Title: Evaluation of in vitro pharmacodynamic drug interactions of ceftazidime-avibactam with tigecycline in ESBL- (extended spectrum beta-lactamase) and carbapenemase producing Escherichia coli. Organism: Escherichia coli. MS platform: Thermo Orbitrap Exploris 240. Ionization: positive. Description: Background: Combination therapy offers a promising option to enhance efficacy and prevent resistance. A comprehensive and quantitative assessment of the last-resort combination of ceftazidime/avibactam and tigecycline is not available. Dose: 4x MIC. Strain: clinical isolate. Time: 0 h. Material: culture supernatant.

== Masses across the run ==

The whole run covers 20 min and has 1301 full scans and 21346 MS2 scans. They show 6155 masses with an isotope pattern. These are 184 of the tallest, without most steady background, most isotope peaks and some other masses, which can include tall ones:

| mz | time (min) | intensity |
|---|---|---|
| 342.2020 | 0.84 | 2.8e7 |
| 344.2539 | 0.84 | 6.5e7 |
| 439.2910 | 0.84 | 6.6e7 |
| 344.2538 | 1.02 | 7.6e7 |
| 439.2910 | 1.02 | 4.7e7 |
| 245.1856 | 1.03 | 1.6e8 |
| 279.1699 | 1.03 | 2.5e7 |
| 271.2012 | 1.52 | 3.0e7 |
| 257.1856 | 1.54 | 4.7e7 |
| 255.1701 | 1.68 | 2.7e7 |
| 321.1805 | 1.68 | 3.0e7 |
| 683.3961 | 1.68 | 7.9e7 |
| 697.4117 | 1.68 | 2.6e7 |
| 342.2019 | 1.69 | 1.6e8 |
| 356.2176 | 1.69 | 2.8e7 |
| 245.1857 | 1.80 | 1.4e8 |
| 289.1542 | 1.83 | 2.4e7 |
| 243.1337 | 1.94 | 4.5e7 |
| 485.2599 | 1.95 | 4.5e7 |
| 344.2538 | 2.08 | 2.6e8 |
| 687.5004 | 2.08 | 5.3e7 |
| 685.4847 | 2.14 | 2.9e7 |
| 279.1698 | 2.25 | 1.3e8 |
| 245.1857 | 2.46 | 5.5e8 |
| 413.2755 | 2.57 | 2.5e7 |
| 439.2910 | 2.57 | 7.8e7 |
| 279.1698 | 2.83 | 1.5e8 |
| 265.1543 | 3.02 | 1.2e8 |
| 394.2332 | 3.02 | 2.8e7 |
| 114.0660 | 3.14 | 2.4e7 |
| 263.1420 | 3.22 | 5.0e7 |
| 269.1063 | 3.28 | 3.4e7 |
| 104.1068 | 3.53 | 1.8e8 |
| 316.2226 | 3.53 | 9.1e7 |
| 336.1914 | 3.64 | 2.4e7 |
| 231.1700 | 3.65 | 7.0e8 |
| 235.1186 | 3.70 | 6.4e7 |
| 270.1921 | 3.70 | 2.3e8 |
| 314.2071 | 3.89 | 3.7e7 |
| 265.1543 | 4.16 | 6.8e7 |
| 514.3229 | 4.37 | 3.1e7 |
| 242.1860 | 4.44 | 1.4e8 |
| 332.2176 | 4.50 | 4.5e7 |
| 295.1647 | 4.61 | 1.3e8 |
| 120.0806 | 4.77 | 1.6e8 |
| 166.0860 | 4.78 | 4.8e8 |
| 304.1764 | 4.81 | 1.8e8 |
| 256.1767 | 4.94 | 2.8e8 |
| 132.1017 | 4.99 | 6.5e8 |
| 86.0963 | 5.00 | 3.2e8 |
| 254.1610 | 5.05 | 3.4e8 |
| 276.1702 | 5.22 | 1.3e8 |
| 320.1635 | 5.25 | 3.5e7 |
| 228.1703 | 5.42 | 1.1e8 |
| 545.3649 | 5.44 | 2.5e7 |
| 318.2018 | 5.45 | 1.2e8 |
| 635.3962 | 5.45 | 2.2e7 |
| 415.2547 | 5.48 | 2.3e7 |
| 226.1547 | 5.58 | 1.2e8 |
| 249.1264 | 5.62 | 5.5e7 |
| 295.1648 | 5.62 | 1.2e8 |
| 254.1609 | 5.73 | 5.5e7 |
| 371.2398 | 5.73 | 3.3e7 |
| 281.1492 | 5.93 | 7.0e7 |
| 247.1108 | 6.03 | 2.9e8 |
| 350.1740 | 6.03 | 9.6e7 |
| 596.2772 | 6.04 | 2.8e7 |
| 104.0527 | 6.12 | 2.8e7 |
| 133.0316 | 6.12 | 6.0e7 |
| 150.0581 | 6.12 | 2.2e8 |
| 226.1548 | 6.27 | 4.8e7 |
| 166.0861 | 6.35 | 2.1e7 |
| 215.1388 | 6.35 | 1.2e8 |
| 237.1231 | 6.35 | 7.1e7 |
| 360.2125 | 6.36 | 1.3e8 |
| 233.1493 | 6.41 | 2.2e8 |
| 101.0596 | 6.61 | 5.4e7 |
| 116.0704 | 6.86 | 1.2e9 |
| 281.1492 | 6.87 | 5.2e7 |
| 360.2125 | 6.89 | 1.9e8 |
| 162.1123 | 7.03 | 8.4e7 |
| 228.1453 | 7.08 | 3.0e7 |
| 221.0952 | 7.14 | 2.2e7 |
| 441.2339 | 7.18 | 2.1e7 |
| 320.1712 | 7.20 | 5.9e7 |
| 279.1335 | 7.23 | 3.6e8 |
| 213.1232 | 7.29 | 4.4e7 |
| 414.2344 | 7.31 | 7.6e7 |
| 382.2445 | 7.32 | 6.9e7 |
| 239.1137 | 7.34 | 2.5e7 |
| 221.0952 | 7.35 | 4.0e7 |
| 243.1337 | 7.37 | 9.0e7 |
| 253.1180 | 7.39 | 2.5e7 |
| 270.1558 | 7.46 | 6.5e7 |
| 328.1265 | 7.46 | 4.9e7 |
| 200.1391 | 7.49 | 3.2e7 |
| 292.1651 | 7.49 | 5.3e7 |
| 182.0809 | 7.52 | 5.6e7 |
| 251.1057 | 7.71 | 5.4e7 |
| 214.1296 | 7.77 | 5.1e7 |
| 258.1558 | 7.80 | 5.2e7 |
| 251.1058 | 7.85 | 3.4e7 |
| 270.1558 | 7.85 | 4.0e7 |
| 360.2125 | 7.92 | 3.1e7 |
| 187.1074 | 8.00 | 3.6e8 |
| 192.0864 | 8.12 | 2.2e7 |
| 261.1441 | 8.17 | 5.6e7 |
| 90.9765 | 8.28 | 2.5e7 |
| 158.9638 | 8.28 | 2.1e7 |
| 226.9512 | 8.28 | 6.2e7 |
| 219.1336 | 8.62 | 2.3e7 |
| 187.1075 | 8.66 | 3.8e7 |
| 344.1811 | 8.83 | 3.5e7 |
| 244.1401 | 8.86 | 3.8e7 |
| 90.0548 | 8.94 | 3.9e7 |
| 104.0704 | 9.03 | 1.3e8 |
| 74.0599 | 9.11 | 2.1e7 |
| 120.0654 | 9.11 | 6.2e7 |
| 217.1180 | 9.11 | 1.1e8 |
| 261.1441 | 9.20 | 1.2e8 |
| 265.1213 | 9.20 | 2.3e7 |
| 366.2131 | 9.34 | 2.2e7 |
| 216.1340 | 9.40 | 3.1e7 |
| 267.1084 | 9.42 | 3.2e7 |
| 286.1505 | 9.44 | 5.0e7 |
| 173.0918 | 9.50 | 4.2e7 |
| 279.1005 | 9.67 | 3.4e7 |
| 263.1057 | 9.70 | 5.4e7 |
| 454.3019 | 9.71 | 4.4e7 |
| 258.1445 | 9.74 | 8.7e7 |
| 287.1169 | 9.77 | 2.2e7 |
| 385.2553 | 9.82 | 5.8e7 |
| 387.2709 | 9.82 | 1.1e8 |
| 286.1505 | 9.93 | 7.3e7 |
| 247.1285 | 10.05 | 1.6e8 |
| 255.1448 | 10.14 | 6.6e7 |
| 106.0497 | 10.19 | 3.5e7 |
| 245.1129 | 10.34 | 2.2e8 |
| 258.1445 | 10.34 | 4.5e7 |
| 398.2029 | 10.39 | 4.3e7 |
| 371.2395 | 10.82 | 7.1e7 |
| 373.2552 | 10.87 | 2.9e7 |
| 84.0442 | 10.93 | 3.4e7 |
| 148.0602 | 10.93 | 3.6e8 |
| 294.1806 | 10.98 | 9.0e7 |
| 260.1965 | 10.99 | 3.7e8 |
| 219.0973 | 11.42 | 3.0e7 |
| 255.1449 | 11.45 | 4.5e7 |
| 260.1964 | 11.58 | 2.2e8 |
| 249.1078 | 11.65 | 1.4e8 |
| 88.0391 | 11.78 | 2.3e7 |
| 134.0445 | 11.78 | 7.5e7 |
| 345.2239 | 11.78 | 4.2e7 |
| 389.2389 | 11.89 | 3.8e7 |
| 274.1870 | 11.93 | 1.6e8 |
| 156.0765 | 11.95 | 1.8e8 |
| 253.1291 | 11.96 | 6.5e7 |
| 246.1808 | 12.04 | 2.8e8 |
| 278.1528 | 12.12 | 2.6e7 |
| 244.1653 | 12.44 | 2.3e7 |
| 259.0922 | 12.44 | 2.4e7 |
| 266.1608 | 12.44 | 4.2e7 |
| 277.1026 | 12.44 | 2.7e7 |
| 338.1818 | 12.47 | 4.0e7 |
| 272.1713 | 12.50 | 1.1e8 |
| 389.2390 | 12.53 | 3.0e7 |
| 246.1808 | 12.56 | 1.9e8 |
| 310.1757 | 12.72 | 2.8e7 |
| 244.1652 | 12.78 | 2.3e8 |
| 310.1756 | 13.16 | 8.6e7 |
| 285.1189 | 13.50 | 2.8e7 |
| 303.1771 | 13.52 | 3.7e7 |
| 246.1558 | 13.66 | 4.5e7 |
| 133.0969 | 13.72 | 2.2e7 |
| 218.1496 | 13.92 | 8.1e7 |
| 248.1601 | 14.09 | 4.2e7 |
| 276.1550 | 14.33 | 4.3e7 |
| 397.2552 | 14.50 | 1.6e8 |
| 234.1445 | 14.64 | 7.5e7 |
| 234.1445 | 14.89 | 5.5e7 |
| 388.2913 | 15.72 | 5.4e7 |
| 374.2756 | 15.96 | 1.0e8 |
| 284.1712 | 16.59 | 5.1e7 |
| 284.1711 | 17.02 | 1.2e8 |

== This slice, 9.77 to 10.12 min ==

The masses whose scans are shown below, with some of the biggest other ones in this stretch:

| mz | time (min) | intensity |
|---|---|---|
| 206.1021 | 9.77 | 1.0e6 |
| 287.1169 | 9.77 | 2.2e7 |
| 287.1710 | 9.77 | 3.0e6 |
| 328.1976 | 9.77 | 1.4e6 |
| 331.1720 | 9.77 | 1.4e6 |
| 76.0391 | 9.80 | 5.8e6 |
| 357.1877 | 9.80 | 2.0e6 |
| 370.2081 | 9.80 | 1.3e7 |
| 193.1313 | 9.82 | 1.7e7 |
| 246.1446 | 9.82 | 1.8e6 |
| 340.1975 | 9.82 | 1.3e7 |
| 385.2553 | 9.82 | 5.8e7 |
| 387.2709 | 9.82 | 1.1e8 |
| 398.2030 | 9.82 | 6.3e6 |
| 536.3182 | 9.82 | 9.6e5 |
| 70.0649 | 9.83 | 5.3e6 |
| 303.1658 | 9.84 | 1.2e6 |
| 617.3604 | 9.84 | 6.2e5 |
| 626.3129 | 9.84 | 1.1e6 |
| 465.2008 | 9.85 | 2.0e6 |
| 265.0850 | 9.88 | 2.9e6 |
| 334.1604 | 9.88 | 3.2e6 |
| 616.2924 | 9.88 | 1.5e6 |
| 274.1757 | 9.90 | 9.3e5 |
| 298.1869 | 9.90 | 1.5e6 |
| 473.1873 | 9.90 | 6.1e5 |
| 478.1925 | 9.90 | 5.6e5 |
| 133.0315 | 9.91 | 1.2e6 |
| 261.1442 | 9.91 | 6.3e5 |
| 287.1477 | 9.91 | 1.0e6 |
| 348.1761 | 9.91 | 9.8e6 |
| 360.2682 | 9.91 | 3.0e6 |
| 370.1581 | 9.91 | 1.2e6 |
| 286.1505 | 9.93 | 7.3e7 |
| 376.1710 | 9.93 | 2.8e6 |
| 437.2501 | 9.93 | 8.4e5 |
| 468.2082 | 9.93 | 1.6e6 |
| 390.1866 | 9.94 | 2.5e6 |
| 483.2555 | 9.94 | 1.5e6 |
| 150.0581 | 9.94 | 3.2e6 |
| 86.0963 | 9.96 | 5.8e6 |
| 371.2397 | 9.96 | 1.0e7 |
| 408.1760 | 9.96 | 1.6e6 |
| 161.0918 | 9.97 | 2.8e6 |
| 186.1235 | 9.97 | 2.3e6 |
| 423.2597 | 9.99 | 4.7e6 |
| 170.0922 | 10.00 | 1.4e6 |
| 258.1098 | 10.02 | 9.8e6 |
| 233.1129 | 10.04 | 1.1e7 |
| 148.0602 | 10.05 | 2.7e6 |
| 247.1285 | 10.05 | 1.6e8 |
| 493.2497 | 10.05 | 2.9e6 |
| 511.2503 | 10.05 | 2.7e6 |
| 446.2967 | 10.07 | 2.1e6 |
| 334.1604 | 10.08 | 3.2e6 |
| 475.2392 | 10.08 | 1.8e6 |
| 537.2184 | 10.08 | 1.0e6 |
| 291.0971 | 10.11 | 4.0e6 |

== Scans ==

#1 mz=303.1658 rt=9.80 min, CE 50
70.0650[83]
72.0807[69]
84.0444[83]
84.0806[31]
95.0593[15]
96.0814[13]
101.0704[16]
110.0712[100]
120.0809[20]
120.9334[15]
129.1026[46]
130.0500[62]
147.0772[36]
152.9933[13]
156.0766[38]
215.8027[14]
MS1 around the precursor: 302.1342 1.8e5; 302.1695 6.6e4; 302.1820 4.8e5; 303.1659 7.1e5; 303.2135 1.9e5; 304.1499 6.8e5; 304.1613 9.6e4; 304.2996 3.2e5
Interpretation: C12H23N4O5+; most likely C12H22N4O5 as [M+H]+. No structure assigned. (p = 0.99).
Peak formulas, by exact mass:
156.0766: C6H10N3O2+
147.0772: C5H11N2O3+
130.0500: C5H8NO3+
129.1026: C6H13N2O+
120.0809: C8H10N+
110.0712: C5H8N3+
101.0704: C4H9N2O+
96.0814: C6H10N+
95.0593: C5H7N2+
84.0806: C5H10N+
84.0444: C4H6NO+
72.0807: C4H10N+
70.0650: C4H8N+
Ranked candidates for C12H22N4O5 [M+H]+:
Gly-Val-Gln, CC(C)C(NC(=O)CN)C(=O)NC(CCC(N)=O)C(=O)O (0.34)
Val-Gly-Gln, CC(C)C(N)C(=O)NCC(=O)NC(CCC(N)=O)C(=O)O (0.05)
something else (0.61)

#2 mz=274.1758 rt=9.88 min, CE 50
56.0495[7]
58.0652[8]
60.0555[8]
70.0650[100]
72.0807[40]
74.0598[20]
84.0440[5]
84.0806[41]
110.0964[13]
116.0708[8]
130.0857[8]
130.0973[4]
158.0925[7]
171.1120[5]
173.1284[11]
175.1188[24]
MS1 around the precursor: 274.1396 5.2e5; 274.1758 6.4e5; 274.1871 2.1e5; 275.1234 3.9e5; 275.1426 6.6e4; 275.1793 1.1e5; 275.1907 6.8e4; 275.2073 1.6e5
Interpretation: Tentative composition C12H24N3O4+. (p = 0.81) The spectrum may be mixed.
Peak formulas, by exact mass:
173.1284: C8H17N2O2+
171.1120: C8H15N2O2+
158.0925: C6H12N3O2+
130.0973: C5H12N3O+
130.0857: C6H12NO2+
116.0708: C5H10NO2+
110.0964: C7H12N+
84.0806: C5H10N+
84.0440: C4H6NO+
74.0598: C3H8NO+
72.0807: C4H10N+
70.0650: C4H8N+
58.0652: C3H8N+
56.0495: C3H6N+

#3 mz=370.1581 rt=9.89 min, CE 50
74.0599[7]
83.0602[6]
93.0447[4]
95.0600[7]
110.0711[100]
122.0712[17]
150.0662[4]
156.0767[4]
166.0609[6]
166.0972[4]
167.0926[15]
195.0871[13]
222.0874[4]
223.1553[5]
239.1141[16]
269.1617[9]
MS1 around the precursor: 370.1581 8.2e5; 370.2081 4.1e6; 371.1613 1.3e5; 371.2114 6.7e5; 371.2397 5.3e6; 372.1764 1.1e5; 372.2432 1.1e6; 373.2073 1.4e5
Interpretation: Tentative composition C14H25N3NaO7+. (p = 0.51) The spectrum may be mixed.
Peak formulas, by exact mass:
239.1141: C12H17NO4+•
166.0972: C8H12N3O+
166.0609: C7H8N3O2+
156.0767: C6H10N3O2+
150.0662: C7H8N3O+
122.0712: C6H8N3+
110.0711: C5H8N3+
95.0600: C5H7N2+
93.0447: C5H5N2+
83.0602: C4H7N2+
74.0599: C3H8NO+
Ranked candidates for C14H25N3O7 [M+Na]+:
Val-Thr-Glu, CC(C)C(N)C(=O)NC(C(=O)NC(CCC(=O)O)C(=O)O)C(C)O (0.18)
something else (0.82)

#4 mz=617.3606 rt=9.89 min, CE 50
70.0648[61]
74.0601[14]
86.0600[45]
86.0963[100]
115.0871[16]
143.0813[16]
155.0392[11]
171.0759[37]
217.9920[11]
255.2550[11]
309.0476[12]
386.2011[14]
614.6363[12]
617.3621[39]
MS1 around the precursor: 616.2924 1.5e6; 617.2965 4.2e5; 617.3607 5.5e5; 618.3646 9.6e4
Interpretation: C26H49N8O9+; most likely C26H48N8O9 as [M+H]+. No structure assigned. (p = 0.84).
Peak formulas, by exact mass:
617.3621: precursor
171.0759: C7H11N2O3+
143.0813: C6H11N2O2+
115.0871: C5H11N2O+
86.0963: C5H12N+
86.0600: C4H8NO+
74.0601: C3H8NO+
70.0648: C4H8N+

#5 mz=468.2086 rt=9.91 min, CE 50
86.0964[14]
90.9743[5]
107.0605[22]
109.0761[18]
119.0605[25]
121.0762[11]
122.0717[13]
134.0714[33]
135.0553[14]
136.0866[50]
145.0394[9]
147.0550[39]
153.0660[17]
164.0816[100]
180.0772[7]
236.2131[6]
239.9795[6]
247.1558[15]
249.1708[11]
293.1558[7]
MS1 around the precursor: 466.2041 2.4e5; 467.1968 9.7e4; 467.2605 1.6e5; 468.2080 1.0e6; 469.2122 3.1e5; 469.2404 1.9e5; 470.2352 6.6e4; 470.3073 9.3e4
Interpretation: Small ions: 153.0660 C7H9N2O2+, 136.0866 C7H10N3+, 134.0714 C7H8N3+, 121.0762 C7H9N2+, 119.0605 C7H7N2+, 109.0761 C6H9N2+, 107.0605 C6H7N2+, 86.0964 C5H12N+. Candidate ion formulas, none certain: C20H30N5O8+, score 0.11.

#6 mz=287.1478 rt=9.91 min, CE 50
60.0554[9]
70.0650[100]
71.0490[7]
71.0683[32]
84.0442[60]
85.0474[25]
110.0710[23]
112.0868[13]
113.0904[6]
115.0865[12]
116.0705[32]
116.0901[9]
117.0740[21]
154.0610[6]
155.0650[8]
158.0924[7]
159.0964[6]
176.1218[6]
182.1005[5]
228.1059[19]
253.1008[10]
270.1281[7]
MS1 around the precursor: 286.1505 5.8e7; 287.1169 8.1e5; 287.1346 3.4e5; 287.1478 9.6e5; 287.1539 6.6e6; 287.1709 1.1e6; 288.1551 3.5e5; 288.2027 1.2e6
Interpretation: Small ions: 158.0924 C6H12N3O2+, 154.0610 C6H8N3O2+, 116.0705 C5H10NO2+, 115.0865 C5H11N2O+, 112.0868 C5H10N3+, 110.0710 C5H8N3+, 84.0442 C4H6NO+, 71.0490 C4H7O+, 70.0650 C4H8N+. The spectrum may be mixed.

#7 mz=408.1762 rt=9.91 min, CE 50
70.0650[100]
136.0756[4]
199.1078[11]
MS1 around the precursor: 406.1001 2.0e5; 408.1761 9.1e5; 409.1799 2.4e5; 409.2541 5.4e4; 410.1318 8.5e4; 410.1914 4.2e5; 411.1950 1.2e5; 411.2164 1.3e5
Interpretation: [M+H]+ of C19H25N3O7; probably Pro-Glu-Tyr, O=C(O)CCC(NC(=O)C1CCCN1)C(=O)NC(Cc1ccc(O)cc1)C(=O)O or a near isomer. (p = 0.74).
Peak formulas, by exact mass:
199.1078: C9H15N2O3+
136.0756: C8H10NO+
70.0650: C4H8N+

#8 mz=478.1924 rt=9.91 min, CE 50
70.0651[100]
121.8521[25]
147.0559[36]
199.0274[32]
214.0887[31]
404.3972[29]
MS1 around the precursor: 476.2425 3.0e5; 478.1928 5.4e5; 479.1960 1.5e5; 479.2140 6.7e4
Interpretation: C21H28N5O8+; most likely C21H27N5O8 as [M+H]+. No structure assigned. A better scan would help confirm this. (p = 0.73).
Peak formulas, by exact mass:
147.0559: C8H7N2O+
70.0651: C4H8N+
Ranked candidates for C21H27N5O8 [M+H]+:
CC(NC(=O)C1CCCN1C(=O)C(C)NC(=O)CCC(=O)O)C(=O)Nc1ccc([N+](=O)[O-])cc1 (0.20)
something else (0.80)

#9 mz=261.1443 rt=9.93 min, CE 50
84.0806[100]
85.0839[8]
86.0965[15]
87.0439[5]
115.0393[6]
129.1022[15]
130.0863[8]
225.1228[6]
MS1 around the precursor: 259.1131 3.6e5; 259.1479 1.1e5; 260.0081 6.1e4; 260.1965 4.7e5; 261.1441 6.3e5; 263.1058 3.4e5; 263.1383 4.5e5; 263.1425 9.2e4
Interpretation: Tentatively 6-amino-2-(4-carboxybutanoylamino)hexanoic acid, NCCCCC(NC(=O)CCCC(=O)O)C(=O)O (C11H20N2O5, [M+H]+). (p = 0.53). Class: Carboxylic acids and derivatives.
Peak formulas, by exact mass:
225.1228: C11H17N2O3+ loss of 2 H2O
130.0863: C6H12NO2+
129.1022: C6H13N2O+
115.0393: C5H7O3+
87.0439: C4H7O2+
86.0965: C5H12N+
84.0806: C5H10N+
Ranked candidates for C11H20N2O5 [M+H]+:
6-amino-2-(4-carboxybutanoylamino)hexanoic acid, NCCCCC(NC(=O)CCCC(=O)O)C(=O)O (0.53)
2-amino-6-(4-carboxybutanoylamino)hexanoic acid, NC(CCCCNC(=O)CCCC(=O)O)C(=O)O (0.04)
something else (0.43)

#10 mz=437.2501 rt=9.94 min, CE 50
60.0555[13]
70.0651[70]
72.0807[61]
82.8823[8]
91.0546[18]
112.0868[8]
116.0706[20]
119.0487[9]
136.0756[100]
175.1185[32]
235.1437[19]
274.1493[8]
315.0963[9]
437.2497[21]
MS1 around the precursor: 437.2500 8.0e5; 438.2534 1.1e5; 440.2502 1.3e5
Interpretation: Tentatively Tyr-Val-Arg, CC(C)C(NC(=O)C(N)Cc1ccc(O)cc1)C(=O)NC(CCCN=C(N)N)C(=O)O or a related isomer (C20H32N6O5, [M+H]+). (p = 0.51). Class: Polypeptides.
Peak formulas, by exact mass:
437.2497: precursor
235.1437: C13H19N2O2+
175.1185: C6H15N4O2+
136.0756: C8H10NO+
119.0487: C8H7O+
116.0706: C5H10NO2+
112.0868: C5H10N3+
91.0546: C7H7+
72.0807: C4H10N+
70.0651: C4H8N+
Ranked candidates for C20H32N6O5 [M+H]+:
Tyr-Val-Arg, CC(C)C(NC(=O)C(N)Cc1ccc(O)cc1)C(=O)NC(CCCN=C(N)N)C(=O)O (0.24)
something else (0.76)

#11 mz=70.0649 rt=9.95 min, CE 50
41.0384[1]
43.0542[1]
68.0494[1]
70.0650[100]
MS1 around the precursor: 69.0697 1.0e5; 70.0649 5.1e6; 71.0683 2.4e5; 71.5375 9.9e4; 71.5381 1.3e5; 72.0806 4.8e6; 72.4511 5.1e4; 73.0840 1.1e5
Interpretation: Ion formula C4H8N+; adduct and structure open. May be an in-source fragment. (p = 0.99).
Peak formulas, by exact mass:
70.0650: precursor
43.0542: C3H7+ loss of HCN
41.0384: C3H5+ loss of CH3N

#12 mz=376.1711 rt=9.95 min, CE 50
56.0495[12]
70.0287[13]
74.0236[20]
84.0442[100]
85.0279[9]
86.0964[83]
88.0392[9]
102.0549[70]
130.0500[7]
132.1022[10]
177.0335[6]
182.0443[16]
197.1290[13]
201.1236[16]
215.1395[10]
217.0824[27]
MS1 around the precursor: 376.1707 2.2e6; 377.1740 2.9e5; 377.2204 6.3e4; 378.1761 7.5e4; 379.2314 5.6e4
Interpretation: Tentatively Leu-Glu-Asp, CC(C)CC(N)C(=O)NC(CCC(=O)O)C(=O)NC(CC(=O)O)C(=O)O or a related isomer (C15H25N3O8, [M+H]+). (p = 0.51).
Peak formulas, by exact mass:
217.0824: C8H13N2O5+
215.1395: C10H19N2O3+
201.1236: C9H17N2O3+
197.1290: C10H17N2O2+
182.0443: C8H8NO4+
132.1022: C6H14NO2+
130.0500: C5H8NO3+
102.0549: C4H8NO2+
88.0392: C3H6NO2+
86.0964: C5H12N+
85.0279: C4H5O2+
84.0442: C4H6NO+
74.0236: C2H4NO2+
70.0287: C3H4NO+
56.0495: C3H6N+

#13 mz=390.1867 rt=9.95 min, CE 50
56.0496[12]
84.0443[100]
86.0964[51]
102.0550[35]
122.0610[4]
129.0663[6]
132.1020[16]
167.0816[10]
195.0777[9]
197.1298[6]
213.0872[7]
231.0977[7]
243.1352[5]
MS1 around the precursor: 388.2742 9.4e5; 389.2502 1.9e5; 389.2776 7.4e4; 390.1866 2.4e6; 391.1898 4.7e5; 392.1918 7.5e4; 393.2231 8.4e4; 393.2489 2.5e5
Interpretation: Tentatively Glu-Glu-Leu, CC(C)CC(NC(=O)C(CCC(=O)O)NC(=O)C(N)CCC(=O)O)C(=O)O or a related isomer (C16H27N3O8, [M+H]+). (p = 0.52). Class: Polypeptides.
Peak formulas, by exact mass:
231.0977: C9H15N2O5+
213.0872: C9H13N2O4+
167.0816: C8H11N2O2+
132.1020: C6H14NO2+
129.0663: C5H9N2O2+
102.0550: C4H8NO2+
86.0964: C5H12N+
84.0443: C4H6NO+
56.0496: C3H6N+
Ranked candidates for C16H27N3O8 [M+H]+:
Glu-Glu-Leu, CC(C)CC(NC(=O)C(CCC(=O)O)NC(=O)C(N)CCC(=O)O)C(=O)O (0.30)
Glu-Glu-Ile, CCC(C)C(NC(=O)C(CCC(=O)O)NC(=O)C(N)CCC(=O)O)C(=O)O (0.05)
something else (0.65)

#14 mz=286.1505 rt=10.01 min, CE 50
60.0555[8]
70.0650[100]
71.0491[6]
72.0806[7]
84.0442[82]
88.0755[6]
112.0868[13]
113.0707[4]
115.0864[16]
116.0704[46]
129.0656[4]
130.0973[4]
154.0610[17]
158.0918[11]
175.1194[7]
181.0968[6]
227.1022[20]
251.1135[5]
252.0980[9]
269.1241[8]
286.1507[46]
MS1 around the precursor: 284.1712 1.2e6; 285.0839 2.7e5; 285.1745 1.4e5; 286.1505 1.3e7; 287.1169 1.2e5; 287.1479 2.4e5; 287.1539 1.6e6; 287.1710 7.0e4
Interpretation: C11H20N5O4+; most likely C11H19N5O4 as [M+H]+. No structure assigned. (p = 0.93).
Peak formulas, by exact mass:
286.1507: precursor
269.1241: C11H17N4O4+ loss of NH3
251.1135: C11H15N4O3+ loss of H2O + NH3
227.1022: C10H15N2O4+ loss of CH5N3
181.0968: C9H13N2O2+
175.1194: C6H15N4O2+
158.0918: C6H12N3O2+
154.0610: C6H8N3O2+
130.0973: C5H12N3O+
129.0656: C5H9N2O2+
116.0704: C5H10NO2+
115.0864: C5H11N2O+
113.0707: C5H9N2O+
112.0868: C5H10N3+
88.0755: C4H10NO+
84.0442: C4H6NO+
72.0806: C4H10N+
71.0491: C4H7O+
70.0650: C4H8N+
Ranked candidates for C11H19N5O4 [M+H]+:
NC(N)=NCCCC(NC(=O)C1CCC(=O)N1)C(=O)O (0.17)
something else (0.83)

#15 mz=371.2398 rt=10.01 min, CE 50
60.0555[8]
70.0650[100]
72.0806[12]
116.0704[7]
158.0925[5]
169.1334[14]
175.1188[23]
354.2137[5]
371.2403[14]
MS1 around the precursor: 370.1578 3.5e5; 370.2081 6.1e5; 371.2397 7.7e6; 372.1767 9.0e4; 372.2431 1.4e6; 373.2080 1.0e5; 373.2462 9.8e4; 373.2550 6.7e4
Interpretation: Tentatively prolylvalylarginine, CC(C)C(NC(=O)C1CCCN1)C(=O)NC(CCCN=C(N)N)C(=O)O or a related isomer (C16H30N6O4, [M+H]+). (p = 0.66).
Peak formulas, by exact mass:
371.2403: precursor
354.2137: C16H28N5O4+ loss of NH3
175.1188: C6H15N4O2+
169.1334: C9H17N2O+
158.0925: C6H12N3O2+
116.0704: C5H10NO2+
72.0806: C4H10N+
70.0650: C4H8N+

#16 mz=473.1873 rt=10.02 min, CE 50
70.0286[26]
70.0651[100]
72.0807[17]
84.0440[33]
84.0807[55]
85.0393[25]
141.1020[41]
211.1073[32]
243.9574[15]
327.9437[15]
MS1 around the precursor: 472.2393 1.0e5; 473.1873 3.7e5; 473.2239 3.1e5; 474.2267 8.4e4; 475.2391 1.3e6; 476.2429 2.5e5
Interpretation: Small ions: 141.1020 C7H13N2O+, 85.0393 C3H5N2O+, 84.0807 C5H10N+, 84.0440 C4H6NO+, 72.0807 C4H10N+, 70.0651 C4H8N+, 70.0286 C3H4NO+. Candidate ion formulas, none certain: C19H29N4O10+, score 0.40.

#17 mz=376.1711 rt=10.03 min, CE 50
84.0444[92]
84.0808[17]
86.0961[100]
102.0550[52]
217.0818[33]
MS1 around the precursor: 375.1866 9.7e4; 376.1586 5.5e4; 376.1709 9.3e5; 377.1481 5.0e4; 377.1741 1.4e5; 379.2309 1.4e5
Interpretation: C15H26N3O8+; most likely C15H25N3O8 as [M+H]+. No structure assigned. (p = 0.99).
Peak formulas, by exact mass:
217.0818: C8H13N2O5+
102.0550: C4H8NO2+
86.0961: C5H12N+
84.0808: C5H10N+
84.0444: C4H6NO+

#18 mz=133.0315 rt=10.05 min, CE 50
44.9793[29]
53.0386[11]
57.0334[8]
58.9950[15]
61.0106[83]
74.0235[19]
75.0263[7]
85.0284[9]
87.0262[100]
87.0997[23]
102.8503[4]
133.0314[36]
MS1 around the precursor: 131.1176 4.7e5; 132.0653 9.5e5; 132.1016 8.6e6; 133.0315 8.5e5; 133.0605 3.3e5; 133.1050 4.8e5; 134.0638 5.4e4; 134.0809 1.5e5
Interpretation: Ion formula C5H9O2S+; adduct and structure open. (p = 1.00).
Peak formulas, by exact mass:
133.0314: precursor
87.0262: C4H7S+ loss of CH2O2
85.0284: C4H5O2+ loss of CH4S
61.0106: C2H5S+ loss of C3H4O2
58.9950: C2H3S+ loss of C3H6O2
57.0334: C3H5O+ loss of C2H4OS
53.0386: C4H5+ loss of CH4O2S
44.9793: CHS+ loss of C4H8O2

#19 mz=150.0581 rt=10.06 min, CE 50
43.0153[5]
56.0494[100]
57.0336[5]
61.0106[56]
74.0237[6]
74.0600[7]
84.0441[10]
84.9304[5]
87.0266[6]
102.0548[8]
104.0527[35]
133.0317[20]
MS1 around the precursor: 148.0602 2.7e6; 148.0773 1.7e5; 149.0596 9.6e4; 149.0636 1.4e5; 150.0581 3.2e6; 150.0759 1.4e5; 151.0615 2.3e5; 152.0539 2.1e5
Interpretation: [M+H]+ of Methionine (C5H11NO2S); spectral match. CSCCC(N)C(=O)O.
Peak formulas, by exact mass:
133.0317: C5H9O2S+ loss of NH3
104.0527: C4H10NS+ loss of CH2O2
102.0548: C4H8NO2+ loss of CH4S
87.0266: C4H7S+ loss of CH5NO2
84.0441: C4H6NO+
74.0600: C3H8NO+ loss of C2H4OS
74.0237: C2H4NO2+ loss of C3H8S
61.0106: C2H5S+ loss of C3H7NO2
57.0336: C3H5O+ loss of C2H7NOS
56.0494: C3H6N+ loss of C2H6O2S

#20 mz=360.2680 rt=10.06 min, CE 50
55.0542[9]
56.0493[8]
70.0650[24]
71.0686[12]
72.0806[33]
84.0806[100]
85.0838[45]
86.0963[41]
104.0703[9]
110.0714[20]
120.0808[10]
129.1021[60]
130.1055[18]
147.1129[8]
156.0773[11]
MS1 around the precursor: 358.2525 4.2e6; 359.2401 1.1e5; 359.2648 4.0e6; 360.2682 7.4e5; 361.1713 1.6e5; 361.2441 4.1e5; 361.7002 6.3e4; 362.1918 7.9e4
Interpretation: C17H35N4O4+; most likely C17H34N4O4 as [M+H]+. No structure assigned. The selected precursor is its M+1 isotope peak. (p = 0.87)

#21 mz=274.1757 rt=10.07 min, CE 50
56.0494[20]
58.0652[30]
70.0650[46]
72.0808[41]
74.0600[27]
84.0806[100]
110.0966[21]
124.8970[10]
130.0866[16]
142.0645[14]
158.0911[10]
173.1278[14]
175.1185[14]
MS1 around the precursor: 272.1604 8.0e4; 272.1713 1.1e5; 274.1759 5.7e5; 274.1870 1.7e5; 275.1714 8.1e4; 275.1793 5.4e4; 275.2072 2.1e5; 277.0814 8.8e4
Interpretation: Tentative composition C12H24N3O4+. (p = 0.81).
Peak formulas, by exact mass:
173.1278: C8H17N2O2+
142.0645: C10H8N+
130.0866: C6H12NO2+
110.0966: C7H12N+
84.0806: C5H10N+
74.0600: C3H8NO+
72.0808: C4H10N+
70.0650: C4H8N+
58.0652: C3H8N+
56.0494: C3H6N+

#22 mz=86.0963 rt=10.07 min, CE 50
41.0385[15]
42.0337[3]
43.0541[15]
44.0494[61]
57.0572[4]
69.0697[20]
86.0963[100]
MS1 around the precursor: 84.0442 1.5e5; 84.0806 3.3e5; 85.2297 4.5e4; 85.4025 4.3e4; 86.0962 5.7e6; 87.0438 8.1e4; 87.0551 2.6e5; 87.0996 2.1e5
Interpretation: Ion formula C5H12N+; adduct and structure open. May be an in-source fragment. (p = 1.00).
Peak formulas, by exact mass:
86.0963: precursor
69.0697: C5H9+ loss of NH3
44.0494: C2H6N+ loss of C3H6
43.0541: C3H7+ loss of C2H5N
42.0337: C2H4N+ loss of C3H8
41.0385: C3H5+ loss of C2H7N

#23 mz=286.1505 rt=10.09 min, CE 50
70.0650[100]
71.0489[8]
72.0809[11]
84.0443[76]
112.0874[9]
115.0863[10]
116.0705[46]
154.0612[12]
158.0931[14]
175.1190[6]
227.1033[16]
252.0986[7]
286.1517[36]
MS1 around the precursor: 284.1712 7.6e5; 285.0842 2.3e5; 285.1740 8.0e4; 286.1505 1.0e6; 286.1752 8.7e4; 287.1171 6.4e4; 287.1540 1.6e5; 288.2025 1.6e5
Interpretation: C11H20N5O4+; most likely C11H19N5O4 as [M+H]+. No structure assigned. (p = 0.92).
Peak formulas, by exact mass:
286.1517: precursor
227.1033: C10H15N2O4+ loss of CH5N3
175.1190: C6H15N4O2+
158.0931: C6H12N3O2+
154.0612: C6H8N3O2+
116.0705: C5H10NO2+
115.0863: C5H11N2O+
112.0874: C5H10N3+
84.0443: C4H6NO+
72.0809: C4H10N+
71.0489: C4H7O+
70.0650: C4H8N+
Ranked candidates for C11H19N5O4 [M+H]+:
NC(N)=NCCCC(NC(=O)C1CCC(=O)N1)C(=O)O (0.17)
something else (0.83)

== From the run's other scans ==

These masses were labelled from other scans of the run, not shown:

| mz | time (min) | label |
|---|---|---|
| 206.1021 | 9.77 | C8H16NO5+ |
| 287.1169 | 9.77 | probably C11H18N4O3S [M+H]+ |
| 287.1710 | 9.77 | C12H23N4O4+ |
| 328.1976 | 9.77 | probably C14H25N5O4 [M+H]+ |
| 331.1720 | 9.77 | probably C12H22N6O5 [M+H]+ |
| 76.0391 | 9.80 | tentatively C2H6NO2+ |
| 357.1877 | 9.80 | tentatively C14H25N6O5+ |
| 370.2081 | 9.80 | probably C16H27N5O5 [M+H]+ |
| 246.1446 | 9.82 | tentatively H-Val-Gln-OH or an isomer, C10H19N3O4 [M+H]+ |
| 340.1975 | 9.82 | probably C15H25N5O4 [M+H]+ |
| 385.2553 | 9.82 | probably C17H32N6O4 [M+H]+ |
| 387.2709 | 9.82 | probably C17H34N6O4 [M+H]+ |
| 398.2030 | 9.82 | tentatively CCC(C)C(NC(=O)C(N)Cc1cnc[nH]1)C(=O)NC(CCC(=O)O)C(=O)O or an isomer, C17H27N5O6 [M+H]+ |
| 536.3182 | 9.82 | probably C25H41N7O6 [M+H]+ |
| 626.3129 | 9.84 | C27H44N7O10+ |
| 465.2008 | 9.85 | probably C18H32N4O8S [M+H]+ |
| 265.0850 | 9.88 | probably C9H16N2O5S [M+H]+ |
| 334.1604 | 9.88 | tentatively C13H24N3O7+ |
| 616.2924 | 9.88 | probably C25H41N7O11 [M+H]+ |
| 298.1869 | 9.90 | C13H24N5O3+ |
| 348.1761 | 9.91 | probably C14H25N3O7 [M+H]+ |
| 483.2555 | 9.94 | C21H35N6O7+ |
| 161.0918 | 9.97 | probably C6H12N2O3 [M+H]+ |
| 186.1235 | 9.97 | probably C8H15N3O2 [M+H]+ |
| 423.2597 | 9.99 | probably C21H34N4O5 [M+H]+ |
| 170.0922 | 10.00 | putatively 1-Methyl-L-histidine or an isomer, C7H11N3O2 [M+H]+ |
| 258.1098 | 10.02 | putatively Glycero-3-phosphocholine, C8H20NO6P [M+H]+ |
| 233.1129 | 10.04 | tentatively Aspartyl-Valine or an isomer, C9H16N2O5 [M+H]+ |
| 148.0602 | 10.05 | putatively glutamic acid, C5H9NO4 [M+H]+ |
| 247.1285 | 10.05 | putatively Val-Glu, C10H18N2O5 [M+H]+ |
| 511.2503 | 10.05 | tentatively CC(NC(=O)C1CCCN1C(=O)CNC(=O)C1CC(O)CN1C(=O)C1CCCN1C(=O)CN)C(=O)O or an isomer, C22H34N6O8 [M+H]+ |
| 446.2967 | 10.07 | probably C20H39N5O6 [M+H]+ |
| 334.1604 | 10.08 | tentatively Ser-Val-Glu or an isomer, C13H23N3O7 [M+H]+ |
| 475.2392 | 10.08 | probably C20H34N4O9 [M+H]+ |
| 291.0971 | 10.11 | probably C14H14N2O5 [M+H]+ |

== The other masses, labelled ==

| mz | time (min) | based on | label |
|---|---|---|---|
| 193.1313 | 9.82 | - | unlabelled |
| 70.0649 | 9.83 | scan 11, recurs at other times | C4H8N+ (perhaps background, or a peak's tail) |
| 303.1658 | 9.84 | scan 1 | probably C12H22N4O5 [M+H]+ |
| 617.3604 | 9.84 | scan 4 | probably C26H48N8O9 [M+H]+ |
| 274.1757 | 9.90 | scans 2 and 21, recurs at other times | tentatively C12H24N3O4+ (the spectrum may be mixed) (perhaps background, or a peak's tail) |
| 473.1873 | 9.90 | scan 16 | unlabelled |
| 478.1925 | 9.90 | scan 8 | probably C21H27N5O8 [M+H]+ |
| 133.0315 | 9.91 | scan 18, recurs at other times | C5H9O2S+ (perhaps background, or a peak's tail) |
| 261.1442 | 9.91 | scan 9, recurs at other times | tentatively 6-amino-2-(4-carboxybutanoylamino)hexanoic acid, C11H20N2O5 [M+H]+ (perhaps background, or a peak's tail) |
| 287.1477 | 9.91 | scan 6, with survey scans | probably an isotope peak of 286.1505 |
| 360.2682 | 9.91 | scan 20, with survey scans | probably an isotope peak of 359.2648 |
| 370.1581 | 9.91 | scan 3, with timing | probably [M+Na]+ of the molecule that gives 348.1761 (C14H25N3O7) |
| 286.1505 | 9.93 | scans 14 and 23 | probably C11H19N5O4 [M+H]+ |
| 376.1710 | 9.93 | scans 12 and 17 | tentatively Leu-Glu-Asp or an isomer, C15H25N3O8 [M+H]+ |
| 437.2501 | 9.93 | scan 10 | tentatively Tyr-Val-Arg or an isomer, C20H32N6O5 [M+H]+ |
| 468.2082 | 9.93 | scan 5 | unlabelled |
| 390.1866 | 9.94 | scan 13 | tentatively Glu-Glu-Leu or an isomer, C16H27N3O8 [M+H]+ |
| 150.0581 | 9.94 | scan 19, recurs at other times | putatively Methionine, C5H11NO2S [M+H]+ (perhaps background, or a peak's tail) |
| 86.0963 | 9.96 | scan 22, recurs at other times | C5H12N+ (perhaps background, or a peak's tail) |
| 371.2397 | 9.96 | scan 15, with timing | tentatively prolylvalylarginine or an isomer, C16H30N6O4 [M+H]+, though it may just be [2M+H]+ of the molecule that gives 186.1235 (C8H15N3O2) |
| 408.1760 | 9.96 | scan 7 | likely Pro-Glu-Tyr or an isomer, C19H25N3O7 [M+H]+ |
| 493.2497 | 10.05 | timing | probably [2M+H]+ of the molecule that gives 247.1285 (putatively Val-Glu) |
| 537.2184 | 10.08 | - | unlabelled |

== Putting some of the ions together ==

- At 9.91 min, 2 masses probably come from one molecule, C14H25N3O7: 348.1761 [M+H]+ and 370.1581 [M+Na]+.
- At 10.05 min, 2 masses probably come from one molecule, putatively Val-Glu (C10H18N2O5): 247.1285 [M+H]+ and 493.2497 [2M+H]+.